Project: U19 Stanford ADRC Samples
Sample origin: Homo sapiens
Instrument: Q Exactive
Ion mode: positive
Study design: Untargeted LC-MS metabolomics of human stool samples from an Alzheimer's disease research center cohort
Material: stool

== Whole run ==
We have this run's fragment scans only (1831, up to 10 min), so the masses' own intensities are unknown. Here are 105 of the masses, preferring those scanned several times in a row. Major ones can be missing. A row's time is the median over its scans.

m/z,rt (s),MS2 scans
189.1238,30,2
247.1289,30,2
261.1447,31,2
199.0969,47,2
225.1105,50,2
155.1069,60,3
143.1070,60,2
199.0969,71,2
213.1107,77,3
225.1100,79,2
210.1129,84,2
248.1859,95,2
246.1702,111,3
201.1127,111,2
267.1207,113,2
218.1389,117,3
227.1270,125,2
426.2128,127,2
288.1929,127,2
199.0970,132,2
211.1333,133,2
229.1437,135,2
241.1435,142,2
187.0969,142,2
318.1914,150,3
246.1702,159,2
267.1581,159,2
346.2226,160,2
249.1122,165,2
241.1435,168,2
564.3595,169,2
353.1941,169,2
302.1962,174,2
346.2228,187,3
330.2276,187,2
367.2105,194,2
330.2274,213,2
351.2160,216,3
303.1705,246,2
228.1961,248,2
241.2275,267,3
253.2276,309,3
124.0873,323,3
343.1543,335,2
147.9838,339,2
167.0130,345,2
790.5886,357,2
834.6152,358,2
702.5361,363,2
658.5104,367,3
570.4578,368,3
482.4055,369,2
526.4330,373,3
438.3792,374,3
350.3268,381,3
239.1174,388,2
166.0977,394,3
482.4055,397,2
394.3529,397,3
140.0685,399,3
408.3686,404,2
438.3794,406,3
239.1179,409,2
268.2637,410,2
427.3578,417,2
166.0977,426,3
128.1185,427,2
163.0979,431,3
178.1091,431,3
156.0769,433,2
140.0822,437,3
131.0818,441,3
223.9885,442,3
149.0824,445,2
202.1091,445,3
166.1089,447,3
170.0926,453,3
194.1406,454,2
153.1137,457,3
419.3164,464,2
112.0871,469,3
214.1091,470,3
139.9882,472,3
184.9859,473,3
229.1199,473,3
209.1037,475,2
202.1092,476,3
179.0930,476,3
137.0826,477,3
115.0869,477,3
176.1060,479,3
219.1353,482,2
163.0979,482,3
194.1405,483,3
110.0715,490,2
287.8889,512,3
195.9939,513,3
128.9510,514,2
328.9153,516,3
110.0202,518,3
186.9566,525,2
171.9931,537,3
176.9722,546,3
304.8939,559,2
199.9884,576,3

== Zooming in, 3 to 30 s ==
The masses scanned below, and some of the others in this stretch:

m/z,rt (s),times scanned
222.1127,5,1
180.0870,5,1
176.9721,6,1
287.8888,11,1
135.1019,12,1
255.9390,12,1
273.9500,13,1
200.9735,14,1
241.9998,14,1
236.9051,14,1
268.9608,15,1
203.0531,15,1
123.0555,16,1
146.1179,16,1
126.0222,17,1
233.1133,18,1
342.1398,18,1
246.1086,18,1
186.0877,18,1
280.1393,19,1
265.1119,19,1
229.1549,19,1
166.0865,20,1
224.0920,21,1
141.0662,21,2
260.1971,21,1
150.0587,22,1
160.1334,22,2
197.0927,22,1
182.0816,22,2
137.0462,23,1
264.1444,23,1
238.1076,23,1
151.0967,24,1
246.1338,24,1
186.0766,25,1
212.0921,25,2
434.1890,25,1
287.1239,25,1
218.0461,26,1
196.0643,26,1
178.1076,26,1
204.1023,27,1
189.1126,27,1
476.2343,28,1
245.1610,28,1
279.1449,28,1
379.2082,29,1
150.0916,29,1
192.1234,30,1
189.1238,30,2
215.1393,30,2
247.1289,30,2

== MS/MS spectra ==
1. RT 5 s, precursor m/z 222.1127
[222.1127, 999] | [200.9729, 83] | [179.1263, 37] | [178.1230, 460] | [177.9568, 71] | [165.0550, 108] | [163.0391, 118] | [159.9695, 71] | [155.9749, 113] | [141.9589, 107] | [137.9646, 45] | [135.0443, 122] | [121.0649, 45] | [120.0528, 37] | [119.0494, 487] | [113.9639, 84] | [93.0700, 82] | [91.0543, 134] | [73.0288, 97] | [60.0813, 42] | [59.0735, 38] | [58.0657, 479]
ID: The ion is C12H16NO3+.
Peak formulas, by exact mass:
  222.1127 C12H16NO3+ (precursor)
  178.1230 C11H16NO+ (loss of CO2)
  165.0550 C9H9O3+ (loss of C3H7N)
  163.0391 C9H7O3+ (loss of C3H9N)
  135.0443 C8H7O2+ (loss of C4H9NO)
  121.0649 C8H9O+ (loss of C4H7NO2)
  119.0494 C8H7O+ (loss of C4H9NO2)
  93.0700 C7H9+ (loss of C5H7NO3)
  91.0543 C7H7+ (loss of C5H9NO3)
  73.0288 C3H5O2+ (loss of C9H11NO)
  60.0813 C3H10N+ (loss of C9H6O3)
  58.0657 C3H8N+ (loss of C9H8O3)

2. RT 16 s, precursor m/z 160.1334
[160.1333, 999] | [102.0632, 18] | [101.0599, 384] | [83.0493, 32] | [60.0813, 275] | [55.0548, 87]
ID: The ion is C8H18NO2+.
Peak formulas, by exact mass:
  160.1333 C8H18NO2+ (precursor)
  101.0599 C5H9O2+ (loss of C3H9N)
  83.0493 C5H7O+
  60.0813 C3H10N+ (loss of C5H8O2)
  55.0548 C4H7+ (loss of C4H11NO2)

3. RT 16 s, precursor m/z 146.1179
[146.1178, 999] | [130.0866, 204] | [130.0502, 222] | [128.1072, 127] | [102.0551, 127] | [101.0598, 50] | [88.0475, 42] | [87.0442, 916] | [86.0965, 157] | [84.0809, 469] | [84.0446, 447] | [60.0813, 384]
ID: The ion is C7H16NO2+.
Peak formulas, by exact mass:
  146.1178 C7H16NO2+ (precursor)
  130.0866 C6H12NO2+ (loss of CH4)
  128.1072 C7H14NO+ (loss of H2O)
  102.0551 C4H8NO2+ (loss of C3H8)
  101.0598 C5H9O2+ (loss of C2H7N)
  87.0442 C4H7O2+ (loss of C3H9N)
  86.0965 C5H12N+ (loss of C2H4O2)
  84.0809 C5H10N+ (loss of C2H6O2)
  84.0446 C4H6NO+
  60.0813 C3H10N+ (loss of C4H6O2)

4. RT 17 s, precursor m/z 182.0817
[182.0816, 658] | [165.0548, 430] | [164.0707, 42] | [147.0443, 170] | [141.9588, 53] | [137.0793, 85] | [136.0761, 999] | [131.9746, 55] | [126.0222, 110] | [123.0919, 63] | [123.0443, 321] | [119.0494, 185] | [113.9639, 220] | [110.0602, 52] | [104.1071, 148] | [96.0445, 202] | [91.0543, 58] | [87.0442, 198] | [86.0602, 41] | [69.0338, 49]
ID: Formula C9H11NO3, ion [M+H]+. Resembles Tyrosine (NC(Cc1ccc(O)cc1)C(=O)O) but not peak for peak; possibly an isomer.
Peak formulas, by exact mass:
  182.0816 C9H12NO3+ (precursor)
  165.0548 C9H9O3+ (loss of NH3)
  147.0443 C9H7O2+ (loss of H2O + NH3)
  136.0761 C8H10NO+ (loss of CH2O2)
  123.0443 C7H7O2+ (loss of C2H5NO)
  119.0494 C8H7O+ (loss of CH5NO2)
  91.0543 C7H7+ (loss of C2H5NO3)

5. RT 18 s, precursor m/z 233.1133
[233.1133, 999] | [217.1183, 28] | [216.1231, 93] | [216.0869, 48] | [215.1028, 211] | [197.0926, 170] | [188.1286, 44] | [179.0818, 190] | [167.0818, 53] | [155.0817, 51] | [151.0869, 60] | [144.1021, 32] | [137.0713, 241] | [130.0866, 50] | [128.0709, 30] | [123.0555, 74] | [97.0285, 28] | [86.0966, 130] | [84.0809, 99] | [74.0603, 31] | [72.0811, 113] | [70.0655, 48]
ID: Ion C9H17N2O5+, likely [M+H]+ of C9H16N2O5; structure open.
Peak formulas, by exact mass:
  233.1133 C9H17N2O5+ (precursor)
  216.0869 C9H14NO5+ (loss of NH3)
  215.1028 C9H15N2O4+ (loss of H2O)
  197.0926 C9H13N2O3+ (loss of 2 H2O)
  179.0818 C9H11N2O2+ (loss of 3 H2O)
  167.0818 C8H11N2O2+
  155.0817 C7H11N2O2+ (loss of C2H6O3)
  151.0869 C8H11N2O+
  144.1021 C7H14NO2+ (loss of C2H3NO3)
  137.0713 C7H9N2O+
  130.0866 C6H12NO2+ (loss of C3H5NO3)
  128.0709 C6H10NO2+ (loss of C3H7NO3)
  123.0555 C6H7N2O+
  97.0285 C5H5O2+ (loss of C4H12N2O3)
  86.0966 C5H12N+ (loss of C4H5NO5)
  84.0809 C5H10N+ (loss of C4H7NO5)
  74.0603 C3H8NO+ (loss of C6H9NO4)
  72.0811 C4H10N+ (loss of C5H7NO5)
  70.0655 C4H8N+ (loss of C5H9NO5)

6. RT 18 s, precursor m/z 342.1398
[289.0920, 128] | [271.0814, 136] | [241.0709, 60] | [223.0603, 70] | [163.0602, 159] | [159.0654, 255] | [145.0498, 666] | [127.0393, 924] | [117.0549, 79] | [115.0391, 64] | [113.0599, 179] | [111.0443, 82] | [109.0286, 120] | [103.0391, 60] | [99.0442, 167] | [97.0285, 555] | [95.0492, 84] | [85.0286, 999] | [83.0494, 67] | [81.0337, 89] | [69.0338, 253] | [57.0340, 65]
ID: Ion C12H24NO10+, likely [M+NH4]+ of C12H20O10; structure open.
Candidates for C12H20O10 [M+NH4]+, with the chance of each:
  bis-fructose 2',1:2,1'-dianhydride, OCC1OC2(COC3(CO2)OC(CO)C(O)C3O)C(O)C1O 0.11
  OCC1OC(O)C(O)C(O)C1OC1OC2COC(C2O)C1O 0.10
  OCC1OC2OCC3(OCC(O)C(O)C3O)OC2C(O)C1O 0.10
  OCC1OC2OC3C(OC(CO)C(O)C3O)OC2C(O)C1O 0.10
  OCC1OC2OCC3(OC(CO)C(O)C3O)OC2C(O)C1O 0.09
  other 0.50
Peak formulas, by exact mass:
  289.0920 C12H17O8+ (loss of 2 H2O + NH3)
  271.0814 C12H15O7+
  241.0709 C11H13O6+
  223.0603 C11H11O5+
  163.0602 C6H11O5+ (loss of C6H13NO5)
  159.0654 C7H11O4+ (loss of C5H13NO6)
  145.0498 C6H9O4+ (loss of C6H15NO6)
  127.0393 C6H7O3+
  117.0549 C5H9O3+
  115.0391 C5H7O3+
  113.0599 C6H9O2+
  111.0443 C6H7O2+
  109.0286 C6H5O2+
  103.0391 C4H7O3+
  99.0442 C5H7O2+
  97.0285 C5H5O2+
  95.0492 C6H7O+
  85.0286 C4H5O2+
  83.0494 C5H7O+
  81.0337 C5H5O+
  69.0338 C4H5O+
  57.0340 C3H5O+

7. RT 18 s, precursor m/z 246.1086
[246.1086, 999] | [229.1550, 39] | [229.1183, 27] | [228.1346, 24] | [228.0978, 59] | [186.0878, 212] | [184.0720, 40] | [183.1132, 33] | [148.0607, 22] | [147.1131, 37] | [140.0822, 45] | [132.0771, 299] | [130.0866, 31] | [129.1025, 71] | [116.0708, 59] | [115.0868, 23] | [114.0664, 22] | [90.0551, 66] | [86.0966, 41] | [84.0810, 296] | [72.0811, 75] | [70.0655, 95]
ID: The ion is C9H16N3O5+.
Peak formulas, by exact mass:
  246.1086 C9H16N3O5+ (precursor)
  228.0978 C9H14N3O4+ (loss of H2O)
  186.0878 C7H12N3O3+ (loss of C2H4O2)
  148.0607 C5H10NO4+ (loss of C4H6N2O)
  147.1131 C6H15N2O2+ (loss of C3HNO3)
  140.0822 C6H10N3O+ (loss of C3H6O4)
  132.0771 C4H10N3O2+ (loss of C5H6O3)
  130.0866 C6H12NO2+ (loss of C3H4N2O3)
  129.1025 C6H13N2O+ (loss of C3H3NO4)
  116.0708 C5H10NO2+ (loss of C4H6N2O3)
  115.0868 C5H11N2O+ (loss of C4H5NO4)
  114.0664 C4H8N3O+ (loss of C5H8O4)
  90.0551 C3H8NO2+ (loss of C6H8N2O3)
  86.0966 C5H12N+ (loss of C4H4N2O5)
  84.0810 C5H10N+ (loss of C4H6N2O5)
  72.0811 C4H10N+ (loss of C5H6N2O5)
  70.0655 C4H8N+ (loss of C5H8N2O5)

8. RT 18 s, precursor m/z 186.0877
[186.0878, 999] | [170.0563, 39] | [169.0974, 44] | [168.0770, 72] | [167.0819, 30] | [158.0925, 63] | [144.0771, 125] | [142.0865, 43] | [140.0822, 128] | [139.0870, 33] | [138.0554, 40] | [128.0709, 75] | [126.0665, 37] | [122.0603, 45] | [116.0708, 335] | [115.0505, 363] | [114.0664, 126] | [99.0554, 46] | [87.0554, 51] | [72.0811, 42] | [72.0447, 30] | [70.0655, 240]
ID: Best ion formula, uncertain: C7H12N3O3+.
Peak formulas, by exact mass:
  186.0878 C7H12N3O3+ (precursor)
  170.0563 C6H8N3O3+ (loss of CH4)
  168.0770 C7H10N3O2+ (loss of H2O)
  158.0925 C6H12N3O2+ (loss of CO)
  144.0771 C5H10N3O2+ (loss of C2H2O)
  140.0822 C6H10N3O+ (loss of CH2O2)
  128.0709 C6H10NO2+ (loss of CH2N2O)
  126.0665 C5H8N3O+ (loss of C2H4O2)
  116.0708 C5H10NO2+ (loss of C2H2N2O)
  115.0505 C4H7N2O2+ (loss of C3H5NO)
  114.0664 C4H8N3O+ (loss of C3H4O2)
  99.0554 C4H7N2O+ (loss of C3H5NO2)
  87.0554 C3H7N2O+ (loss of C4H5NO2)
  72.0811 C4H10N+ (loss of C3H2N2O3)
  72.0447 C3H6NO+ (loss of C4H6N2O2)
  70.0655 C4H8N+ (loss of C3H4N2O3)

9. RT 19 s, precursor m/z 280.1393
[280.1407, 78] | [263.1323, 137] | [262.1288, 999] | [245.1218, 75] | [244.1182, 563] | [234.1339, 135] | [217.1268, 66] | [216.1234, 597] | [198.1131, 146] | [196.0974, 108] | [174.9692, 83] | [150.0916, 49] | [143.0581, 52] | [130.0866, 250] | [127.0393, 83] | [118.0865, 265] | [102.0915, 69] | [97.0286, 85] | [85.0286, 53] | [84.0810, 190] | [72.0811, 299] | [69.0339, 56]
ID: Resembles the [M+H]+ spectrum of a known compound (CC(C)(C)C(N)C(=O)OCC(=O)C(O)C(O)C(O)CO, m/z 294.1547); the precursor differs by -CH2. That gives C11H21NO7 ([M+H]+). The formula is firmer than the structure.
Peak formulas, by exact mass:
  280.1407 C11H22NO7+ (precursor)
  262.1288 C11H20NO6+ (loss of H2O)
  244.1182 C11H18NO5+ (loss of 2 H2O)
  234.1339 C10H20NO5+ (loss of CH2O2)
  216.1234 C10H18NO4+ (loss of CH2O2 + H2O)
  198.1131 C10H16NO3+
  196.0974 C10H14NO3+
  150.0916 C9H12NO+
  130.0866 C6H12NO2+ (loss of C5H10O5)
  118.0865 C5H12NO2+ (loss of C6H10O5)
  102.0915 C5H12NO+ (loss of C6H10O6)
  97.0286 C5H5O2+
  85.0286 C4H5O2+ (loss of C7H17NO5)
  84.0810 C5H10N+ (loss of C6H12O7)
  72.0811 C4H10N+

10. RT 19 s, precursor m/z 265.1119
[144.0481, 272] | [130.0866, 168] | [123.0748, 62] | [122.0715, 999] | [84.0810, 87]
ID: The ion is C12H17N4OS+. Likely class: Diazines.
Peak formulas, by exact mass:
  144.0481 C6H10NOS+ (loss of C6H7N3)
  122.0715 C6H8N3+ (loss of C6H9NOS)
  84.0810 C5H10N+ (loss of C7H7N3OS)

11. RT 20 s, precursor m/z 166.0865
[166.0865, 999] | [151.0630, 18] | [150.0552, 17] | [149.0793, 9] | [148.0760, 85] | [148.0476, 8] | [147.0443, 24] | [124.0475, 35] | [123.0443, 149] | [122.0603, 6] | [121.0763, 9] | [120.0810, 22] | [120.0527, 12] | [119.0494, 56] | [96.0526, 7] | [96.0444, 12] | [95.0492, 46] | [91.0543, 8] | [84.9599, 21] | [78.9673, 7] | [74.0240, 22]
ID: The ion is C9H12NO2+. May be an in-source fragment.
Peak formulas, by exact mass:
  166.0865 C9H12NO2+ (precursor)
  151.0630 C8H9NO2+•
  150.0552 C8H8NO2+ (loss of CH4)
  148.0760 C9H10NO+ (loss of H2O)
  123.0443 C7H7O2+ (loss of C2H5N)
  122.0603 C7H8NO+ (loss of C2H4O)
  120.0810 C8H10N+ (loss of CH2O2)
  119.0494 C8H7O+ (loss of CH5NO)
  96.0444 C5H6NO+ (loss of C4H6O)
  95.0492 C6H7O+ (loss of C3H5NO)
  91.0543 C7H7+ (loss of C2H5NO2)
  74.0240 C2H4NO2+ (loss of C7H8)

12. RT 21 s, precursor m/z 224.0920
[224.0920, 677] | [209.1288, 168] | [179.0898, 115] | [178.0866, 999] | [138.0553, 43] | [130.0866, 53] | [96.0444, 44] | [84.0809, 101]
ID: Ion C11H14NO4+, likely [M+H]+ of C11H13NO4; structure open.
Candidates for C11H13NO4 [M+H]+, with the chance of each:
  CC1(C(=O)O)NCCc2cc(O)c(O)cc21 0.28
  CC1NC(C(=O)O)Cc2cc(O)c(O)cc21 0.08
  Cc1c(O)c(O)c(C)c2c1CC(C(=O)O)N2 0.03
  other 0.61
Peak formulas, by exact mass:
  224.0920 C11H14NO4+ (precursor)
  178.0866 C10H12NO2+ (loss of CH2O2)
  138.0553 C7H8NO2+ (loss of C4H6O2)
  96.0444 C5H6NO+ (loss of C6H8O3)
  84.0809 C5H10N+ (loss of C6H4O4)

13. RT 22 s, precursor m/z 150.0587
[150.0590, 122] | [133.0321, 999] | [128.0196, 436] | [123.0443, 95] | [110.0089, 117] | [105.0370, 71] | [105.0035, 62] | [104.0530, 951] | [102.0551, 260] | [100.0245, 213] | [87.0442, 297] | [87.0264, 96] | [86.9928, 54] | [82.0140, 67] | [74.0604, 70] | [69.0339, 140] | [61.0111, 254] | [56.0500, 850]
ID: Tentative: Methionine (C5H11NO2S, [M+H]+), CSCCC(N)C(=O)O, or a close isomer.
Peak formulas, by exact mass:
  150.0590 C5H12NO2S+ (precursor)
  133.0321 C5H9O2S+ (loss of NH3)
  105.0370 C4H9OS+ (loss of CH3NO)
  104.0530 C4H10NS+ (loss of CH2O2)
  102.0551 C4H8NO2+ (loss of CH4S)
  87.0264 C4H7S+ (loss of CH5NO2)
  74.0604 C3H8NO+ (loss of C2H4OS)
  61.0111 C2H5S+ (loss of C3H7NO2)
  56.0500 C3H6N+ (loss of C2H6O2S)

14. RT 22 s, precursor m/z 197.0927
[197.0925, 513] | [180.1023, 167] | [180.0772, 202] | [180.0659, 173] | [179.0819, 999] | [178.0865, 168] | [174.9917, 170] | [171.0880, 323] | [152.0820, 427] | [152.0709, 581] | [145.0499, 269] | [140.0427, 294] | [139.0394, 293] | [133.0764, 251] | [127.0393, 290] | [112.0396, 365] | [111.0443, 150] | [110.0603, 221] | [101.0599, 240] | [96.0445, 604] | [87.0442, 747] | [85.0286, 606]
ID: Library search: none. Ranked ion formulas (unconfirmed): C9H13N2O3+, score 0.84. The first would be C9H12N2O3 as [M+H]+. Assuming C9H13N2O3+: assigned product ions: 180.0659 C9H10NO3+, 179.0819 C9H11N2O2+, 152.0709 C8H10NO2+, 139.0394 C7H7O3+, 133.0764 C8H9N2+, 127.0393 C6H7O3+, 112.0396 C5H6NO2+, 111.0443 C6H7O2+, 110.0603 C6H8NO+, 101.0599 C5H9O2+, 96.0445 C5H6NO+, 87.0442 C4H7O2+, 85.0286 C4H5O2+. Losses from the precursor: NH3 to 180.0659, H2O to 179.0819, CH3NO to 152.0709, CH2O2 + H2O to 133.0764.

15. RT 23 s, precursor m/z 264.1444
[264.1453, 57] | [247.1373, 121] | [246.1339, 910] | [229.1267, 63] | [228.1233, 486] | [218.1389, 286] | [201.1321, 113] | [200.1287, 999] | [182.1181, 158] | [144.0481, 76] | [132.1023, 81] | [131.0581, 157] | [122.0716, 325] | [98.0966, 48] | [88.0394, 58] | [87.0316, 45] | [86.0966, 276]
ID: Level 3: related to the [M+H]+ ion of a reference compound, CC(C)CC(NC(C=O)C(O)C(O)C(O)CO)C(=O)O, with -CH2O (-30.0106 Da). That gives C11H21NO6 ([M+H]+). The link is tentative.
Peak formulas, by exact mass:
  264.1453 C11H22NO6+ (precursor)
  246.1339 C11H20NO5+ (loss of H2O)
  228.1233 C11H18NO4+ (loss of 2 H2O)
  218.1389 C10H20NO4+ (loss of CH2O2)
  200.1287 C10H18NO3+ (loss of CH2O2 + H2O)
  182.1181 C10H16NO2+
  132.1023 C6H14NO2+ (loss of C5H8O4)
  98.0966 C6H12N+ (loss of C5H10O6)
  88.0394 C3H6NO2+ (loss of C8H16O4)
  86.0966 C5H12N+ (loss of C6H10O6)

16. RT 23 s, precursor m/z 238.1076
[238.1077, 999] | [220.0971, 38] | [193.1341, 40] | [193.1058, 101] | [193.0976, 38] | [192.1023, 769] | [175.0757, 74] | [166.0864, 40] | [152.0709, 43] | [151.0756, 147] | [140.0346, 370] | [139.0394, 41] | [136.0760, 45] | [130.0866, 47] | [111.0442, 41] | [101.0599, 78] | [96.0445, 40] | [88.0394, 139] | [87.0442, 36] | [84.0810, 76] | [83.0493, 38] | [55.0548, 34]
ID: Ion C12H16NO4+, likely [M+H]+ of C12H15NO4; structure open.
Candidates for C12H15NO4 [M+H]+, with the chance of each:
  CC1(C)NC(C(=O)O)Cc2cc(O)c(O)cc21 0.05
  CCC1NC(C(=O)O)Cc2cc(O)c(O)cc21 0.04
  Salsoline-1-carboxylate, COc1cc2c(cc1O)CCNC2(C)C(=O)O 0.03
  other 0.88
Peak formulas, by exact mass:
  238.1077 C12H16NO4+ (precursor)
  220.0971 C12H14NO3+ (loss of H2O)
  192.1023 C11H14NO2+ (loss of CH2O2)
  175.0757 C11H11O2+ (loss of CH5NO2)
  166.0864 C9H12NO2+ (loss of C3H4O2)
  152.0709 C8H10NO2+ (loss of C4H6O2)
  151.0756 C9H11O2+ (loss of C3H5NO2)
  140.0346 C6H6NO3+ (loss of C6H10O)
  139.0394 C7H7O3+ (loss of C5H9NO)
  136.0760 C8H10NO+ (loss of C4H6O3)
  130.0866 C6H12NO2+ (loss of C6H4O2)
  111.0442 C6H7O2+ (loss of C6H9NO2)
  101.0599 C5H9O2+ (loss of C7H7NO2)
  96.0445 C5H6NO+ (loss of C7H10O3)
  88.0394 C3H6NO2+ (loss of C9H10O2)
  87.0442 C4H7O2+ (loss of C8H9NO2)
  84.0810 C5H10N+ (loss of C7H6O4)
  83.0493 C5H7O+ (loss of C7H9NO3)
  55.0548 C4H7+ (loss of C8H9NO4)

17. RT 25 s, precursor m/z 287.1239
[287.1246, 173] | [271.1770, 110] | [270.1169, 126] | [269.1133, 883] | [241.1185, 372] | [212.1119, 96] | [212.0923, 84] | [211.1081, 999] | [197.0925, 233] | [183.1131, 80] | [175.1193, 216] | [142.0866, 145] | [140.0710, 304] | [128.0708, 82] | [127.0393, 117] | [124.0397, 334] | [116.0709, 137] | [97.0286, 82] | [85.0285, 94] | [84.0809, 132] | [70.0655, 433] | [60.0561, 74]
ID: Ion C12H19N2O6+, likely [M+H]+ of C12H18N2O6; structure open.
Peak formulas, by exact mass:
  287.1246 C12H19N2O6+ (precursor)
  269.1133 C12H17N2O5+ (loss of H2O)
  241.1185 C11H17N2O4+ (loss of CH2O2)
  212.0923 C10H14NO4+ (loss of C2H5NO2)
  211.1081 C10H15N2O3+ (loss of C2H4O3)
  197.0925 C9H13N2O3+ (loss of C3H6O3)
  183.1131 C9H15N2O2+ (loss of C3H4O4)
  142.0866 C7H12NO2+ (loss of C5H7NO4)
  140.0710 C7H10NO2+ (loss of C5H9NO4)
  128.0708 C6H10NO2+ (loss of C6H9NO4)
  127.0393 C6H7O3+ (loss of C6H12N2O3)
  124.0397 C6H6NO2+ (loss of C6H13NO4)
  116.0709 C5H10NO2+ (loss of C7H9NO4)
  97.0286 C5H5O2+ (loss of C7H14N2O4)
  85.0285 C4H5O2+
  84.0809 C5H10N+
  70.0655 C4H8N+

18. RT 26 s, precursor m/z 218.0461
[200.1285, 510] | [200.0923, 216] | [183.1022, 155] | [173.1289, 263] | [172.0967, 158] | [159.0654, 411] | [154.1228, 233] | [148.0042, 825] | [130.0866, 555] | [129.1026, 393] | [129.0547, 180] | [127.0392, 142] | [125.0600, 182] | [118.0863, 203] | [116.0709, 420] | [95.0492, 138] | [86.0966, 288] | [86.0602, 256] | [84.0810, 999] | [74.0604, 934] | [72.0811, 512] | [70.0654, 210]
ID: Best ion formula, uncertain: C6H13NNaO4S+. Another ion of the same compound would help confirm this.
Peak formulas, by exact mass:
  148.0042 C2H7NNaO3S+ (loss of C4H6O)
  130.0866 C6H12NO2+ (loss of HNaO2S)
  129.0547 C6H9O3+
  127.0392 C6H7O3+
  118.0863 C5H12NO2+ (loss of CHNaO2S)
  116.0709 C5H10NO2+ (loss of CH3NaO2S)
  95.0492 C6H7O+
  86.0966 C5H12N+ (loss of CHNaO4S)
  86.0602 C4H8NO+ (loss of C2H5NaO3S)
  84.0810 C5H10N+ (loss of CH3NaO4S)
  74.0604 C3H8NO+ (loss of C3H5NaO3S)
  72.0811 C4H10N+ (loss of C2H3NaO4S)
  70.0654 C4H8N+ (loss of C2H5NaO4S)

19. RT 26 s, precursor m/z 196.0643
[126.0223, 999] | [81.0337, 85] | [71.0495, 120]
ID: Best ion formula, uncertain: C6H14NO4S+. The call may need more than this one scan.
Peak formulas, by exact mass:
  126.0223 C2H8NO3S+ (loss of C4H6O)
  81.0337 C5H5O+
  71.0495 C4H7O+ (loss of C2H7NO3S)

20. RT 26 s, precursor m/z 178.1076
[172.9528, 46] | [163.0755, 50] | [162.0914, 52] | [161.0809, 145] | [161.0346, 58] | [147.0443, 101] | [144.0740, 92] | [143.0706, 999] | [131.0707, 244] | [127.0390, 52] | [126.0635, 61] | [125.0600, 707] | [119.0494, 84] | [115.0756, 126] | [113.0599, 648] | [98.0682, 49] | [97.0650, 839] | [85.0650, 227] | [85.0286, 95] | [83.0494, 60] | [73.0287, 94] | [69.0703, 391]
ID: The ion is C7H16NO4+.
Peak formulas, by exact mass:
  161.0809 C7H13O4+ (loss of NH3)
  143.0706 C7H11O3+ (loss of H2O + NH3)
  131.0707 C6H11O3+ (loss of CH5NO)
  125.0600 C7H9O2+ (loss of 2 H2O + NH3)
  115.0756 C6H11O2+ (loss of CH5NO2)
  113.0599 C6H9O2+
  97.0650 C6H9O+
  85.0650 C5H9O+ (loss of C2H7NO3)
  85.0286 C4H5O2+
  83.0494 C5H7O+
  73.0287 C3H5O2+ (loss of C4H11NO2)
  69.0703 C5H9+ (loss of C2H7NO4)

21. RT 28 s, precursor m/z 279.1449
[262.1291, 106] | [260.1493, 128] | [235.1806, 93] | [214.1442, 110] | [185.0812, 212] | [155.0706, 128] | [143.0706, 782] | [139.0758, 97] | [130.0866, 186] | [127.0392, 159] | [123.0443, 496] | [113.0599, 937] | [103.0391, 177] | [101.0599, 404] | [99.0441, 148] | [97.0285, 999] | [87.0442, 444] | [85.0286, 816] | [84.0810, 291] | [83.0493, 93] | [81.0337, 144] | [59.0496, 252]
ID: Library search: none. Ranked ion formulas (unconfirmed): C13H19N4O3+, score 0.11. Low-mass fragments fit 143.0706 C7H11O3+, 130.0866 C6H12NO2+, 113.0599 C6H9O2+, 103.0391 C4H7O3+, 101.0599 C5H9O2+, 99.0441 C5H7O2+, 87.0442 C4H7O2+, 85.0286 C4H5O2+, 84.0810 C5H10N+, 83.0493 C5H7O+, 59.0496 C3H7O+.

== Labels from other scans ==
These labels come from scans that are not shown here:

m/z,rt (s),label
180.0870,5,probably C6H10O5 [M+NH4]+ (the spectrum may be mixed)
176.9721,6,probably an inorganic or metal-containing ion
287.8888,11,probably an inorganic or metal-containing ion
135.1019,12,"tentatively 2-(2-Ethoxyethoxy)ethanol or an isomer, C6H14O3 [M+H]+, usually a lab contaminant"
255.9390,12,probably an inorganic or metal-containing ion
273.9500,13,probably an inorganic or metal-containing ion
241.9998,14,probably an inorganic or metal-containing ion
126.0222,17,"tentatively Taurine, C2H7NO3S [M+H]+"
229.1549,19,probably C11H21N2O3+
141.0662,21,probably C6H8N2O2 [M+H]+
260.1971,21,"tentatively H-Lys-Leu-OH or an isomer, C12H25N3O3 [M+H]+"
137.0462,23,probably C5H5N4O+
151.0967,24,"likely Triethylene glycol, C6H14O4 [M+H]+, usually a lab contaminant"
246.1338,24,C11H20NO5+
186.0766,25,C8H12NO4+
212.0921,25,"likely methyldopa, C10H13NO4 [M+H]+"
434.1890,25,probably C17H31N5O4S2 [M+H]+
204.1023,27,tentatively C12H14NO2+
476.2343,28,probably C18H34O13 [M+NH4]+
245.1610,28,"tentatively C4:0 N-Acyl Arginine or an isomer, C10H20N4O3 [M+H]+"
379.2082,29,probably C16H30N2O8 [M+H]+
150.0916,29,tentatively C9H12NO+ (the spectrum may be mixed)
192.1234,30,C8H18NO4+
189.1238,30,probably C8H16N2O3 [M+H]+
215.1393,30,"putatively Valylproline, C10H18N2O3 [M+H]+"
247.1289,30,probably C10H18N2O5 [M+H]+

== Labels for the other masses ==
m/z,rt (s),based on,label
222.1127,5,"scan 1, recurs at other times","C12H16NO3+ (perhaps background, or a peak's tail)"
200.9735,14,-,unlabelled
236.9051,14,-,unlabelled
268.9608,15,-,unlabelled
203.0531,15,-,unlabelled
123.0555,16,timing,probably [M+H-H2O]+ of the molecule that gives 141.0662 (C6H8N2O2)
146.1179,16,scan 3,C7H16NO2+
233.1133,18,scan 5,probably C9H16N2O5 [M+H]+
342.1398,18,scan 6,probably C12H20O10 [M+NH4]+
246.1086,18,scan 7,C9H16N3O5+
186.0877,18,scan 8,tentatively C7H12N3O3+
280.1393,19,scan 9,probably C11H21NO7 [M+H]+
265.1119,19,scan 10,C12H17N4OS+
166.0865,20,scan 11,C9H12NO2+
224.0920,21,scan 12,probably C11H13NO4 [M+H]+
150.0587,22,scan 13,"tentatively Methionine or an isomer, C5H11NO2S [M+H]+"
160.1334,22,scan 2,C8H18NO2+
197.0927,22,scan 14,unlabelled
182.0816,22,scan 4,"tentatively Tyrosine or an isomer, C9H11NO3 [M+H]+"
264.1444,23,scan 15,probably C11H21NO6 [M+H]+
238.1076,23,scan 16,probably C12H15NO4 [M+H]+
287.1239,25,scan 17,probably C12H18N2O6 [M+H]+
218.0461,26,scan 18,tentatively C6H13NNaO4S+
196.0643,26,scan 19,tentatively C6H14NO4S+
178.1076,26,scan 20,C7H16NO4+
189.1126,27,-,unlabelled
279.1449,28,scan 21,unlabelled

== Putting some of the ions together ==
- At 21 s, 2 masses probably come from one molecule, C6H8N2O2: 141.0662 [M+H]+ and 123.0555 [M+H-H2O]+.